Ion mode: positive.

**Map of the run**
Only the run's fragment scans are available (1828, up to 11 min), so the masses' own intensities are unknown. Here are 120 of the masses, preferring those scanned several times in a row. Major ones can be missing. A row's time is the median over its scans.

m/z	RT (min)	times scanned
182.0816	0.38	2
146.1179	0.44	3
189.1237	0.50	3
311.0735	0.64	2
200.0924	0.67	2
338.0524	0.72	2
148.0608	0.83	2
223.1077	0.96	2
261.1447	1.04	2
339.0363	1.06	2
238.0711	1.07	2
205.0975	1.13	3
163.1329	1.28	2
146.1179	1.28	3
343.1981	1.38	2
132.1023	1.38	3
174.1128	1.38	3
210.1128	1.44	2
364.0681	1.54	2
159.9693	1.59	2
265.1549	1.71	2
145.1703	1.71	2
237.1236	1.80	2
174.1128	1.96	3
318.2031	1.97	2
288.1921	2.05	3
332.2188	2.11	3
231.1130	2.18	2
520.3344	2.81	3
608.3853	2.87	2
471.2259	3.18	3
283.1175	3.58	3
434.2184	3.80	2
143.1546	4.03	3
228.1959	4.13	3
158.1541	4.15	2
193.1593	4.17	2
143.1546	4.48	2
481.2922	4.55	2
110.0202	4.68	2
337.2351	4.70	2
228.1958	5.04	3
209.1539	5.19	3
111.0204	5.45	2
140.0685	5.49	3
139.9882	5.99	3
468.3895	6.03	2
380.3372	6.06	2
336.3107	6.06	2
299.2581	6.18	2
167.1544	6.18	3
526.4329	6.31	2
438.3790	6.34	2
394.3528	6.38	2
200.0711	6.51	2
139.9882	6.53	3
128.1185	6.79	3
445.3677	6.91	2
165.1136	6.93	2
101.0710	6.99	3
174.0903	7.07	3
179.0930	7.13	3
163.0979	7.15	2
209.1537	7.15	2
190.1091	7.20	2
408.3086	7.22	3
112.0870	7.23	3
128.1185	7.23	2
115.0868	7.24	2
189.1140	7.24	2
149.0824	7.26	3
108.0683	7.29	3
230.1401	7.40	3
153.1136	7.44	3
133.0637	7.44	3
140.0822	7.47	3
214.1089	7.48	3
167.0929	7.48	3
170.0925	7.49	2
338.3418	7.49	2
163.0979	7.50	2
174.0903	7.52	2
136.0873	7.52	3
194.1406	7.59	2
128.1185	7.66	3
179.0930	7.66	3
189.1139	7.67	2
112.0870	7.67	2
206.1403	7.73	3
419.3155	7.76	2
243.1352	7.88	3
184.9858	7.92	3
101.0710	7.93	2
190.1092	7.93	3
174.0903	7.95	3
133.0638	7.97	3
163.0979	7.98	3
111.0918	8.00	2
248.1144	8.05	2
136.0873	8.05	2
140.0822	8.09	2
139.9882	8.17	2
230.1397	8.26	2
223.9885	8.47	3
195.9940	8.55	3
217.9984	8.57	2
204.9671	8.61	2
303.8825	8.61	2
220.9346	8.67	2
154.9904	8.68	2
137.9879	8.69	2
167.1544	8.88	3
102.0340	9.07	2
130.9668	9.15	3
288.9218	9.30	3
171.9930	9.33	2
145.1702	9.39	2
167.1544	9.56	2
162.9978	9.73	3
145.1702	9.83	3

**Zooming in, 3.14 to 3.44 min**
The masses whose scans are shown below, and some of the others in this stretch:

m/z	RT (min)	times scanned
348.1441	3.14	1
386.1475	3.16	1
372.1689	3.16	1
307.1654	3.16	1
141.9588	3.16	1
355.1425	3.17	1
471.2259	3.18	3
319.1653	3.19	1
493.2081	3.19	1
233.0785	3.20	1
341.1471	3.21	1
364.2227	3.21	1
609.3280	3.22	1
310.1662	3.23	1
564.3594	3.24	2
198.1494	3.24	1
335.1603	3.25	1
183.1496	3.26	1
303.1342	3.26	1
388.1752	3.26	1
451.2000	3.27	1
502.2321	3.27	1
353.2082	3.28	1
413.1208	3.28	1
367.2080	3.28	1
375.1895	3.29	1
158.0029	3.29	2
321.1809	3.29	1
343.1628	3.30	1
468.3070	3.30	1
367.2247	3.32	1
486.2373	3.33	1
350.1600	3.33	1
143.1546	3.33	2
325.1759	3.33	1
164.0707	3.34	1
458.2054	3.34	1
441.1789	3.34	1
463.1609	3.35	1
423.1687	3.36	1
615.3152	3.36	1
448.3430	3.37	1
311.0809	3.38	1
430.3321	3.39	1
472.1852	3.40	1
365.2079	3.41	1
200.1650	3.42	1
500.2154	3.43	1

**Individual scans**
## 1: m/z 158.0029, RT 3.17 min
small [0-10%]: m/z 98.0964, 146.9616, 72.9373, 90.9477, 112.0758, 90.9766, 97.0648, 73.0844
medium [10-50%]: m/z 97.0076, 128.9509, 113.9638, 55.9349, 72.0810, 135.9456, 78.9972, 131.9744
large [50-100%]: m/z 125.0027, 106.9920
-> No formula scored well. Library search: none.

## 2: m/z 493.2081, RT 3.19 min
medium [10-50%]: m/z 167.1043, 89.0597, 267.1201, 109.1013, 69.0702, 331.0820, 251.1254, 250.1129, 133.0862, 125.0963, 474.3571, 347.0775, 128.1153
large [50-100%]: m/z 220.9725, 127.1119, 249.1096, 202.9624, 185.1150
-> Likely formula C20H38O10S ([M+Na]+, ion C20H38NaO10S+).
Fragment ions: 69.0702 C5H9+ | 89.0597 C4H9O2+ | 109.1013 C8H13+ | 125.0963 C8H13O+ | 127.1119 C8H15O+ | 133.0862 C6H13O3+ | 167.1043 C8H16NaO2+ | 185.1150 C8H18NaO3+ | 202.9624 C4H4NaO6S+ | 220.9725 C4H6NaO7S+ | 251.1254 C12H20NaO4+ | 331.0820 C12H20NaO7S+ | 347.0775 C12H20NaO8S+

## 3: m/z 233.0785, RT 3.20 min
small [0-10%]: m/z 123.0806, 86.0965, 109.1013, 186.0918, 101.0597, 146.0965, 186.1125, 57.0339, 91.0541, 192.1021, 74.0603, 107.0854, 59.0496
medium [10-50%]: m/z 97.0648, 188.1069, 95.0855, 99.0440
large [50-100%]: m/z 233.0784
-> Small ions: 123.0806 C8H11O+, 109.1013 C8H13+, 107.0854 C8H11+, 101.0597 C5H9O2+, 99.0440 C5H7O2+, 97.0648 C6H9O+, 95.0855 C7H11+, 91.0541 C7H7+, 86.0965 C5H12N+, 74.0603 C3H8NO+, 59.0496 C3H7O+, 57.0339 C3H5O+. No formula scored well. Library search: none.

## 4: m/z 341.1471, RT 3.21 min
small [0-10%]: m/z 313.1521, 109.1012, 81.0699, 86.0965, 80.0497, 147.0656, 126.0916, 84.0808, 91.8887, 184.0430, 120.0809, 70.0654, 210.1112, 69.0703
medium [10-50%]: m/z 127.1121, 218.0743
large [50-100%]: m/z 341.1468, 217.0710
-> Tentative composition C17H22N2NaO4+.
Fragment ions: 69.0703 C5H9+ | 70.0654 C4H8N+ | 80.0497 C5H6N+ | 81.0699 C6H9+ | 84.0808 C5H10N+ | 86.0965 C5H12N+ | 109.1012 C8H13+ | 120.0809 C8H10N+ | 126.0916 C7H12NO+ | 127.1121 C8H15O+ | 147.0656 C6H11O4+ | 210.1112 C9H17NNaO3+ | 217.0710 C10H12NNaO3+• | 313.1521 C16H22N2NaO3+ (loss of CO) | 341.1468 C17H22N2NaO4+ precursor

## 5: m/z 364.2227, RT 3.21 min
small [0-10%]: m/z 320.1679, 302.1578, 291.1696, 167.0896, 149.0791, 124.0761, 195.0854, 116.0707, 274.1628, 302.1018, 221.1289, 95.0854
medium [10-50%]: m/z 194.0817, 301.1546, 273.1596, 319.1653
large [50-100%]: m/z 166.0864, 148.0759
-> Mass differences fit C2H7N to 319.1653, C3H9NO2 to 273.1596. Small ions: 124.0761 C7H10NO+, 116.0707 C5H10NO2+. Candidate ion formulas, none certain: C19H30N3O4+ 0.12. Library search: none.

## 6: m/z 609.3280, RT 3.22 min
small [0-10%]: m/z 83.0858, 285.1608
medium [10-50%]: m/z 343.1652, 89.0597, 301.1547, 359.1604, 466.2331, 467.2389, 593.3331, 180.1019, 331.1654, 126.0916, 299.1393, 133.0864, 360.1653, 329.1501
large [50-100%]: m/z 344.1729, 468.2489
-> Likely formula C33H44N4O7 ([M+H]+, ion C33H45N4O7+). Class: Tetrapyrroles and derivatives.
Fragment ions: 83.0858 C6H11+ | 126.0916 C7H12NO+ | 180.1019 C10H14NO2+ | 285.1608 C17H21N2O2+ | 299.1393 C17H19N2O3+ | 301.1547 C17H21N2O3+ | 329.1501 C18H21N2O4+ | 331.1654 C18H23N2O4+ | 343.1652 C19H23N2O4+ | 344.1729 C19H24N2O4+• | 359.1604 C19H23N2O5+ | 466.2331 C26H32N3O5+ | 468.2489 C26H34N3O5+

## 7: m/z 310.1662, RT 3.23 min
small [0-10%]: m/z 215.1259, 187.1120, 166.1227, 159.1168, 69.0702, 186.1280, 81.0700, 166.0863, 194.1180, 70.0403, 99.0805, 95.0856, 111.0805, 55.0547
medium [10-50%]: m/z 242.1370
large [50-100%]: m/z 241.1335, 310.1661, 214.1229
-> Tentative composition C17H20N5O+.
Fragment ions: 187.1120 C13H15O+ | 214.1229 C14H16NO+ (loss of C3H4N4) | 241.1335 C15H17N2O+ (loss of C2H3N3) | 310.1661 C17H20N5O+ precursor
Candidates for C17H19N5O [M+H]+, with the chance of each: CC(C)(C#N)c1cc(Cn2cncn2)cc(C(C)(C#N)CO)c1 0.13 | CC(C)(C#N)c1cc(Cn2cnnc2)cc(C(C)(C)C#N)c1O (in silico) 0.04 | something else 0.83

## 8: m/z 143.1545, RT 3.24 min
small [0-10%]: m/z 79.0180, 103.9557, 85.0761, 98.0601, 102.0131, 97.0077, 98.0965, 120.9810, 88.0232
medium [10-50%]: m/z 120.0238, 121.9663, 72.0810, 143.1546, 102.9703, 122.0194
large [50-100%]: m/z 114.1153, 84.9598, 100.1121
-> Likely formula C8H18N2 ([M+H]+, ion C8H19N2+).
Fragment ions: 72.0810 C4H10N+ (loss of C4H9N) | 85.0761 C4H9N2+ (loss of C4H10) | 98.0965 C6H12N+ (loss of C2H7N) | 100.1121 C6H14N+ (loss of C2H5N) | 143.1546 C8H19N2+ precursor

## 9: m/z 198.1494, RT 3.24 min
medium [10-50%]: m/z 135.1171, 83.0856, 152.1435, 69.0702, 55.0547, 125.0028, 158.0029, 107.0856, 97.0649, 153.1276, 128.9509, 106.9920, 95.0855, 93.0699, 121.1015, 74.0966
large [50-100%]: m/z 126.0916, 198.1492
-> Tentative composition C11H20NO2+. A better scan would help confirm this.
Fragment ions: 55.0547 C4H7+ | 69.0702 C5H9+ | 74.0966 C4H12N+ | 83.0856 C6H11+ | 93.0699 C7H9+ | 95.0855 C7H11+ | 97.0649 C6H9O+ | 107.0856 C8H11+ (loss of C3H9NO2) | 121.1015 C9H13+ (loss of C2H7NO2) | 126.0916 C7H12NO+ (loss of C4H8O) | 135.1171 C10H15+ (loss of CH5NO2) | 152.1435 C10H18N+ (loss of CH2O2) | 153.1276 C10H17O+ (loss of CH3NO) | 198.1492 C11H20NO2+ precursor

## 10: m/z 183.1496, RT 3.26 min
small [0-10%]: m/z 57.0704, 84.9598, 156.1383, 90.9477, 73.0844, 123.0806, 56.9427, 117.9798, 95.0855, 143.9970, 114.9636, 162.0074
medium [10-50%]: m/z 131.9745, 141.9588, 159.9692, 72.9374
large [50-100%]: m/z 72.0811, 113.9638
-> Likely formula C10H18N2O ([M+H]+, ion C10H19N2O+). Much of the strong signal is not assigned to this ion.

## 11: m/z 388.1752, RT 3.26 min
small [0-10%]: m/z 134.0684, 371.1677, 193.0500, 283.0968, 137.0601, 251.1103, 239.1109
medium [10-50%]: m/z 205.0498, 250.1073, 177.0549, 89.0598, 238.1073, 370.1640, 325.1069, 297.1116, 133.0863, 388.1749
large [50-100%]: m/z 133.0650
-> Tentative composition C21H26NO6+.
Fragment ions: 133.0650 C9H9O+ | 137.0601 C8H9O2+ | 177.0549 C10H9O3+ | 193.0500 C10H9O4+ | 205.0498 C11H9O4+ | 238.1073 C12H16NO4+ | 250.1073 C13H16NO4+ | 283.0968 C17H15O4+ | 325.1069 C19H17O5+ | 388.1749 C21H26NO6+ precursor

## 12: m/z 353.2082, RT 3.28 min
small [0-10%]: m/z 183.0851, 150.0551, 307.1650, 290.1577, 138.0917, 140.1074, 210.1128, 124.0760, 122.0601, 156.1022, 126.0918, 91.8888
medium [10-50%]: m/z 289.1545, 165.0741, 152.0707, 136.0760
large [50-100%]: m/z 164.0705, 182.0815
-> Tentative composition C18H29N2O5+. Another ion of the same compound would help confirm this.
Fragment ions: 136.0760 C8H10NO+ | 138.0917 C8H12NO+ | 150.0551 C8H8NO2+ | 152.0707 C8H10NO2+ | 164.0705 C9H10NO2+ | 182.0815 C9H12NO3+ | 289.1545 C16H21N2O3+ | 307.1650 C16H23N2O4+ (loss of C2H6O)

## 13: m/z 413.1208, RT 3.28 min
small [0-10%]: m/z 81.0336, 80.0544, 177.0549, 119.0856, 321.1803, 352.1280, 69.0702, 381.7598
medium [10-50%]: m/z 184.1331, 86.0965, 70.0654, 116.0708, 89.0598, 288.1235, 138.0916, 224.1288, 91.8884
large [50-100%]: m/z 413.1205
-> Small ions: 138.0916 C8H12NO+, 119.0856 C9H11+, 116.0708 C5H10NO2+, 89.0598 C4H9O2+, 86.0965 C5H12N+, 81.0336 C5H5O+, 70.0654 C4H8N+, 69.0702 C5H9+. No formula scored well. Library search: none.

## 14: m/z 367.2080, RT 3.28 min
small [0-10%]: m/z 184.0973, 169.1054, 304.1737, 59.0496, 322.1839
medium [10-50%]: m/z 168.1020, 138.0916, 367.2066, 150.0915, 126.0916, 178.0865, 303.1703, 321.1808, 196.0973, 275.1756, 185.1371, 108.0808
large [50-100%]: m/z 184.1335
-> Small ions: 150.0915 C9H12NO+, 138.0916 C8H12NO+, 126.0916 C7H12NO+, 108.0808 C7H10N+, 59.0496 C3H7O+. No formula scored well. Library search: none.

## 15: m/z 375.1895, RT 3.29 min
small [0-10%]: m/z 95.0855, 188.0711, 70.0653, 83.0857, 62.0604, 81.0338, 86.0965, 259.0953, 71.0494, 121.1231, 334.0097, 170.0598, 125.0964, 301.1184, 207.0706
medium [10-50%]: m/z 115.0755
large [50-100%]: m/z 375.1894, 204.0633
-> Tentative composition C18H28N2NaO5+. Another ion of the same compound would help confirm this.
Fragment ions: 62.0604 C2H8NO+ | 70.0653 C4H8N+ | 71.0494 C4H7O+ | 81.0338 C5H5O+ | 83.0857 C6H11+ | 86.0965 C5H12N+ | 95.0855 C7H11+ | 115.0755 C6H11O2+ | 125.0964 C8H13O+ | 170.0598 C11H8NO+ | 188.0711 C11H10NO2+ | 204.0633 C9H11NNaO3+ | 259.0953 C13H16NaO4+ | 375.1894 C18H28N2NaO5+ precursor

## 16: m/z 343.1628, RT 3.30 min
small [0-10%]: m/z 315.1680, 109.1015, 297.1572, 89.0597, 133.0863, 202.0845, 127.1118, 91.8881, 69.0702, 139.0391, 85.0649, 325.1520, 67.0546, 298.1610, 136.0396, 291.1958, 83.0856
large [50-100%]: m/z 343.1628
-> Likely formula C17H24N2O4 ([M+Na]+, ion C17H24N2NaO4+). A better scan would help confirm this.
Fragment ions: 67.0546 C5H7+ | 69.0702 C5H9+ | 83.0856 C6H11+ | 85.0649 C5H9O+ | 109.1015 C8H13+ | 127.1118 C8H15O+ | 136.0396 C7H6NO2+ | 139.0391 C7H7O3+ | 202.0845 C10H13NNaO2+ | 297.1572 C16H22N2NaO2+ (loss of CH2O2) | 315.1680 C16H24N2NaO3+ (loss of CO) | 325.1520 C17H22N2NaO3+ (loss of H2O) | 343.1628 C17H24N2NaO4+ precursor
Candidates for C17H24N2O4 [M+Na]+, with the chance of each: COC(=O)C(Cc1ccccc1)NC(=O)C(CC(C)C)NC=O 0.22 | 5-formamido-6-oxo-6-(4-phenylbutylamino)hexanoic acid, O=CNC(CCCC(=O)O)C(=O)NCCCCc1ccccc1 0.03 | something else 0.75

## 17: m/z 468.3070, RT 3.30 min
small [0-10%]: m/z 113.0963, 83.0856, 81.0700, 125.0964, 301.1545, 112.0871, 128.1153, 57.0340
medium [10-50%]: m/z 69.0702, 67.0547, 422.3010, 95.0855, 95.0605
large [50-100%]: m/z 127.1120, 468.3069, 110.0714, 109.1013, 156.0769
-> Likely formula C24H41N3O6 ([M+H]+, ion C24H42N3O6+).
Fragment ions: 57.0340 C3H5O+ | 67.0547 C5H7+ | 69.0702 C5H9+ | 81.0700 C6H9+ | 83.0856 C6H11+ | 95.0605 C5H7N2+ | 95.0855 C7H11+ | 109.1013 C8H13+ | 110.0714 C5H8N3+ | 112.0871 C5H10N3+ | 113.0963 C7H13O+ | 125.0964 C8H13O+ | 127.1120 C8H15O+ | 156.0769 C6H10N3O2+ | 422.3010 C23H40N3O4+ (loss of CH2O2) | 468.3069 C24H42N3O6+ precursor

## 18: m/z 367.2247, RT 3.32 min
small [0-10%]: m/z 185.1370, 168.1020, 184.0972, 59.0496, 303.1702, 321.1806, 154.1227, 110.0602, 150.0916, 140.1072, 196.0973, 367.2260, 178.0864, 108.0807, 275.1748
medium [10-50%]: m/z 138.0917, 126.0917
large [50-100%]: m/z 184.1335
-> Small ions: 154.1227 C9H16NO+, 150.0916 C9H12NO+, 140.1072 C8H14NO+, 138.0917 C8H12NO+, 126.0917 C7H12NO+, 110.0602 C6H8NO+, 59.0496 C3H7O+. No formula scored well. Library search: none.

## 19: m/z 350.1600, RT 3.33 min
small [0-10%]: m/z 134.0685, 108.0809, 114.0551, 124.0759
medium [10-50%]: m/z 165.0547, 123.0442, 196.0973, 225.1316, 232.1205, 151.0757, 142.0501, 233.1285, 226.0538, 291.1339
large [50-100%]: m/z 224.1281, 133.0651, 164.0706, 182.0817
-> Ion formula C18H24NO6+; adduct and structure open.
Fragment ions: 123.0442 C7H7O2+ | 133.0651 C9H9O+ | 151.0757 C9H11O2+ | 164.0706 C9H10NO2+ | 165.0547 C9H9O3+ | 182.0817 C9H12NO3+ | 196.0973 C10H14NO3+ | 224.1281 C12H18NO3+

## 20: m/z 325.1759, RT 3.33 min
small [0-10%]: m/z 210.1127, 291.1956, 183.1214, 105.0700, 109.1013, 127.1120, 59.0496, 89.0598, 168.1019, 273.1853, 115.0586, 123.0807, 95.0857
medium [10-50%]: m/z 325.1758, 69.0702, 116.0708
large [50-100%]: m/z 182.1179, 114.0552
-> Tentative composition C16H25N2O5+. Another ion of the same compound would help confirm this.
Fragment ions: 59.0496 C3H7O+ | 69.0702 C5H9+ | 105.0700 C8H9+ | 109.1013 C8H13+ | 114.0552 C5H8NO2+ | 116.0708 C5H10NO2+ | 127.1120 C8H15O+ | 182.1179 C10H16NO2+ | 210.1127 C11H16NO3+ | 325.1758 C16H25N2O5+ precursor

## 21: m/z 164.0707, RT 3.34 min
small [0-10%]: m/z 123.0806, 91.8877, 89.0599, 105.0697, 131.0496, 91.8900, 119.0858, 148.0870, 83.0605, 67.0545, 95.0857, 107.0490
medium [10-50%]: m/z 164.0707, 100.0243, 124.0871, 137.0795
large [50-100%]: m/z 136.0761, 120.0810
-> [M+H-H2O]+ of C9H11NO3; best candidate, uncertain: Tyrosine, NC(Cc1ccc(O)cc1)C(=O)O.
Fragment ions: 67.0545 C5H7+ (loss of C4H3NO2) | 105.0697 C8H9+ (loss of CHNO2) | 120.0810 C8H10N+ (loss of CO2) | 136.0761 C8H10NO+ (loss of CO) | 164.0707 C9H10NO2+ precursor
Candidates for C9H11NO3 [M+H-H2O]+, with the chance of each: Tyrosine, NC(Cc1ccc(O)cc1)C(=O)O 0.51 | something else 0.49

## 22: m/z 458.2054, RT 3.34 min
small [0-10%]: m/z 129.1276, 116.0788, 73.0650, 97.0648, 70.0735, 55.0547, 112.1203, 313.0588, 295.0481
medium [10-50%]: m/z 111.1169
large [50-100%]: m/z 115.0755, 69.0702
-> Small ions: 129.1276 C8H17O+, 115.0755 C6H11O2+, 111.1169 C8H15+, 97.0648 C6H9O+, 73.0650 C4H9O+, 69.0702 C5H9+. Candidate ion formulas, none certain: C18H36NO10S+ 0.17. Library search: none.

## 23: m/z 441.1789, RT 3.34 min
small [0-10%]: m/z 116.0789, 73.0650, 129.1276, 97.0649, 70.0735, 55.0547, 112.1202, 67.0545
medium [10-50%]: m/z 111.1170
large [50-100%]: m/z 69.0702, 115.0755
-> Small ions: 129.1276 C8H17O+, 115.0755 C6H11O2+, 111.1170 C8H15+, 97.0649 C6H9O+, 73.0650 C4H9O+, 69.0702 C5H9+, 55.0547 C4H7+. Candidate ion formulas, none certain: C21H30ClN2O6+ 0.16; C25H26N2NaO4+ 0.10. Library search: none.

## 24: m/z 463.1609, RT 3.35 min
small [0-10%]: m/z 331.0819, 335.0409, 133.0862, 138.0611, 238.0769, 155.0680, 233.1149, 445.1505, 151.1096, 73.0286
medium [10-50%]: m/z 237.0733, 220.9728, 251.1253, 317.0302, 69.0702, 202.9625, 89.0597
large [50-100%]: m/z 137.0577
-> Small ions: 133.0862 C6H13O3+, 89.0597 C4H9O2+, 69.0702 C5H9+. No formula scored well. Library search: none.

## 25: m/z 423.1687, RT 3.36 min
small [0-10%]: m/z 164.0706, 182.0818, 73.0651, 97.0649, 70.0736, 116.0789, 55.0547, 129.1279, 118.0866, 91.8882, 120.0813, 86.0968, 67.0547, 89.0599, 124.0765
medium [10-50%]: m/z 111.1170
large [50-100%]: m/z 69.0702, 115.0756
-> Tentative composition C21H28ClN2O5+. Another ion of the same compound would help confirm this.
Fragment ions: 55.0547 C4H7+ | 69.0702 C5H9+ | 73.0651 C4H9O+ | 97.0649 C6H9O+ | 111.1170 C8H15+ | 115.0756 C6H11O2+ | 164.0706 C9H10NO2+ | 182.0818 C9H12NO3+

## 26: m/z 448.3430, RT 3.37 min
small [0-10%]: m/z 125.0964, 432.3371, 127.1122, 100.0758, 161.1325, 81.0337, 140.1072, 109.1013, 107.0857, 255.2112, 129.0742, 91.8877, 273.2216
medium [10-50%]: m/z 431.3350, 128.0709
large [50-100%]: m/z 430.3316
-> Ion formula C27H46NO4+; adduct and structure open. Class: Steroids and steroid derivatives.
Fragment ions: 125.0964 C8H13O+ | 128.0709 C6H10NO2+ | 430.3316 C27H44NO3+ (loss of H2O)

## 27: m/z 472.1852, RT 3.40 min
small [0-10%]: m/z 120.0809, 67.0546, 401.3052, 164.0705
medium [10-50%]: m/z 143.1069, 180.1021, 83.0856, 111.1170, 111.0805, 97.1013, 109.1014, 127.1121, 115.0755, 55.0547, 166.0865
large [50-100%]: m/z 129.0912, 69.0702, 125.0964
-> Small ions: 166.0865 C9H12NO2+, 143.1069 C8H15O2+, 129.0912 C7H13O2+, 127.1121 C8H15O+, 125.0964 C8H13O+, 120.0809 C8H10N+, 115.0755 C6H11O2+, 111.1170 C8H15+, 111.0805 C7H11O+, 109.1014 C8H13+, 97.1013 C7H13+, 83.0856 C6H11+, 69.0702 C5H9+, 67.0546 C5H7+, 55.0547 C4H7+. Candidate ion formulas, none certain: C18H34NO11S+ 0.25. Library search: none.

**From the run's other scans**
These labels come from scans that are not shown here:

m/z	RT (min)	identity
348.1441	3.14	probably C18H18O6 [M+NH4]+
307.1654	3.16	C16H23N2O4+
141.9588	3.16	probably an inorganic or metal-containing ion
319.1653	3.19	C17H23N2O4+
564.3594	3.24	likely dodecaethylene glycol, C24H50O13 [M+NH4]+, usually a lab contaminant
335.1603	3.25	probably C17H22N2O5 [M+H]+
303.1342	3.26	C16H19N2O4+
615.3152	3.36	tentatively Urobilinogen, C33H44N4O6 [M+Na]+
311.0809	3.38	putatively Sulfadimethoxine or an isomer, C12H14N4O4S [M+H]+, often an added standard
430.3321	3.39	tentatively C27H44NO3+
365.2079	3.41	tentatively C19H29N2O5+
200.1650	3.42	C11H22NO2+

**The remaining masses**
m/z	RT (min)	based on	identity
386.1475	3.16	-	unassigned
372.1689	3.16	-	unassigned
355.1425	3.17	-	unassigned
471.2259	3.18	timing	probably [M+H]+ of the molecule that gives 493.2081 (C20H38O10S)
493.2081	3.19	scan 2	probably C20H38O10S [M+Na]+
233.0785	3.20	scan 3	unassigned
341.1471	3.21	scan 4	tentatively C17H22N2NaO4+
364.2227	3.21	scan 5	unassigned
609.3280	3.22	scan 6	probably C33H44N4O7 [M+H]+
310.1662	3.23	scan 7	tentatively C17H20N5O+
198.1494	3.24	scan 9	tentatively C11H20NO2+
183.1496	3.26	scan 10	probably C10H18N2O [M+H]+ (the spectrum may be mixed)
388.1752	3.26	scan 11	tentatively C21H26NO6+
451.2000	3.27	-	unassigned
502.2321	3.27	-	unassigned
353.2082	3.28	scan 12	tentatively C18H29N2O5+
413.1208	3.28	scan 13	unassigned
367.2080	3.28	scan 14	unassigned
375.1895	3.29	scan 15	tentatively C18H28N2NaO5+
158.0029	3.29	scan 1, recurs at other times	unassigned (perhaps background, or a peak's tail)
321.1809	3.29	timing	probably [M+H]+ of the molecule that gives 343.1628 (C17H24N2O4)
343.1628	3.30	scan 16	probably C17H24N2O4 [M+Na]+
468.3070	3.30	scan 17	probably C24H41N3O6 [M+H]+
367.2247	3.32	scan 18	unassigned
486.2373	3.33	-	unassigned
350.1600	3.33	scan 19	C18H24NO6+
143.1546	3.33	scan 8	probably C8H18N2 [M+H]+
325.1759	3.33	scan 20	tentatively C16H25N2O5+
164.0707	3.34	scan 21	tentatively Tyrosine, C9H11NO3 [M+H-H2O]+
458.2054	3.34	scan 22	unassigned
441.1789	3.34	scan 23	unassigned
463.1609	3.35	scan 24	unassigned
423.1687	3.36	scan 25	tentatively C21H28ClN2O5+
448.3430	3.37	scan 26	C27H46NO4+
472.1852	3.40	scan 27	unassigned
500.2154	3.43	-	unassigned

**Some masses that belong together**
- At 3.19 min, 2 masses probably come from one molecule, C20H38O10S: 493.2081 [M+Na]+ and 471.2259 [M+H]+.
- At 3.30 min, 2 masses probably come from one molecule, C17H24N2O4: 343.1628 [M+Na]+ and 321.1809 [M+H]+.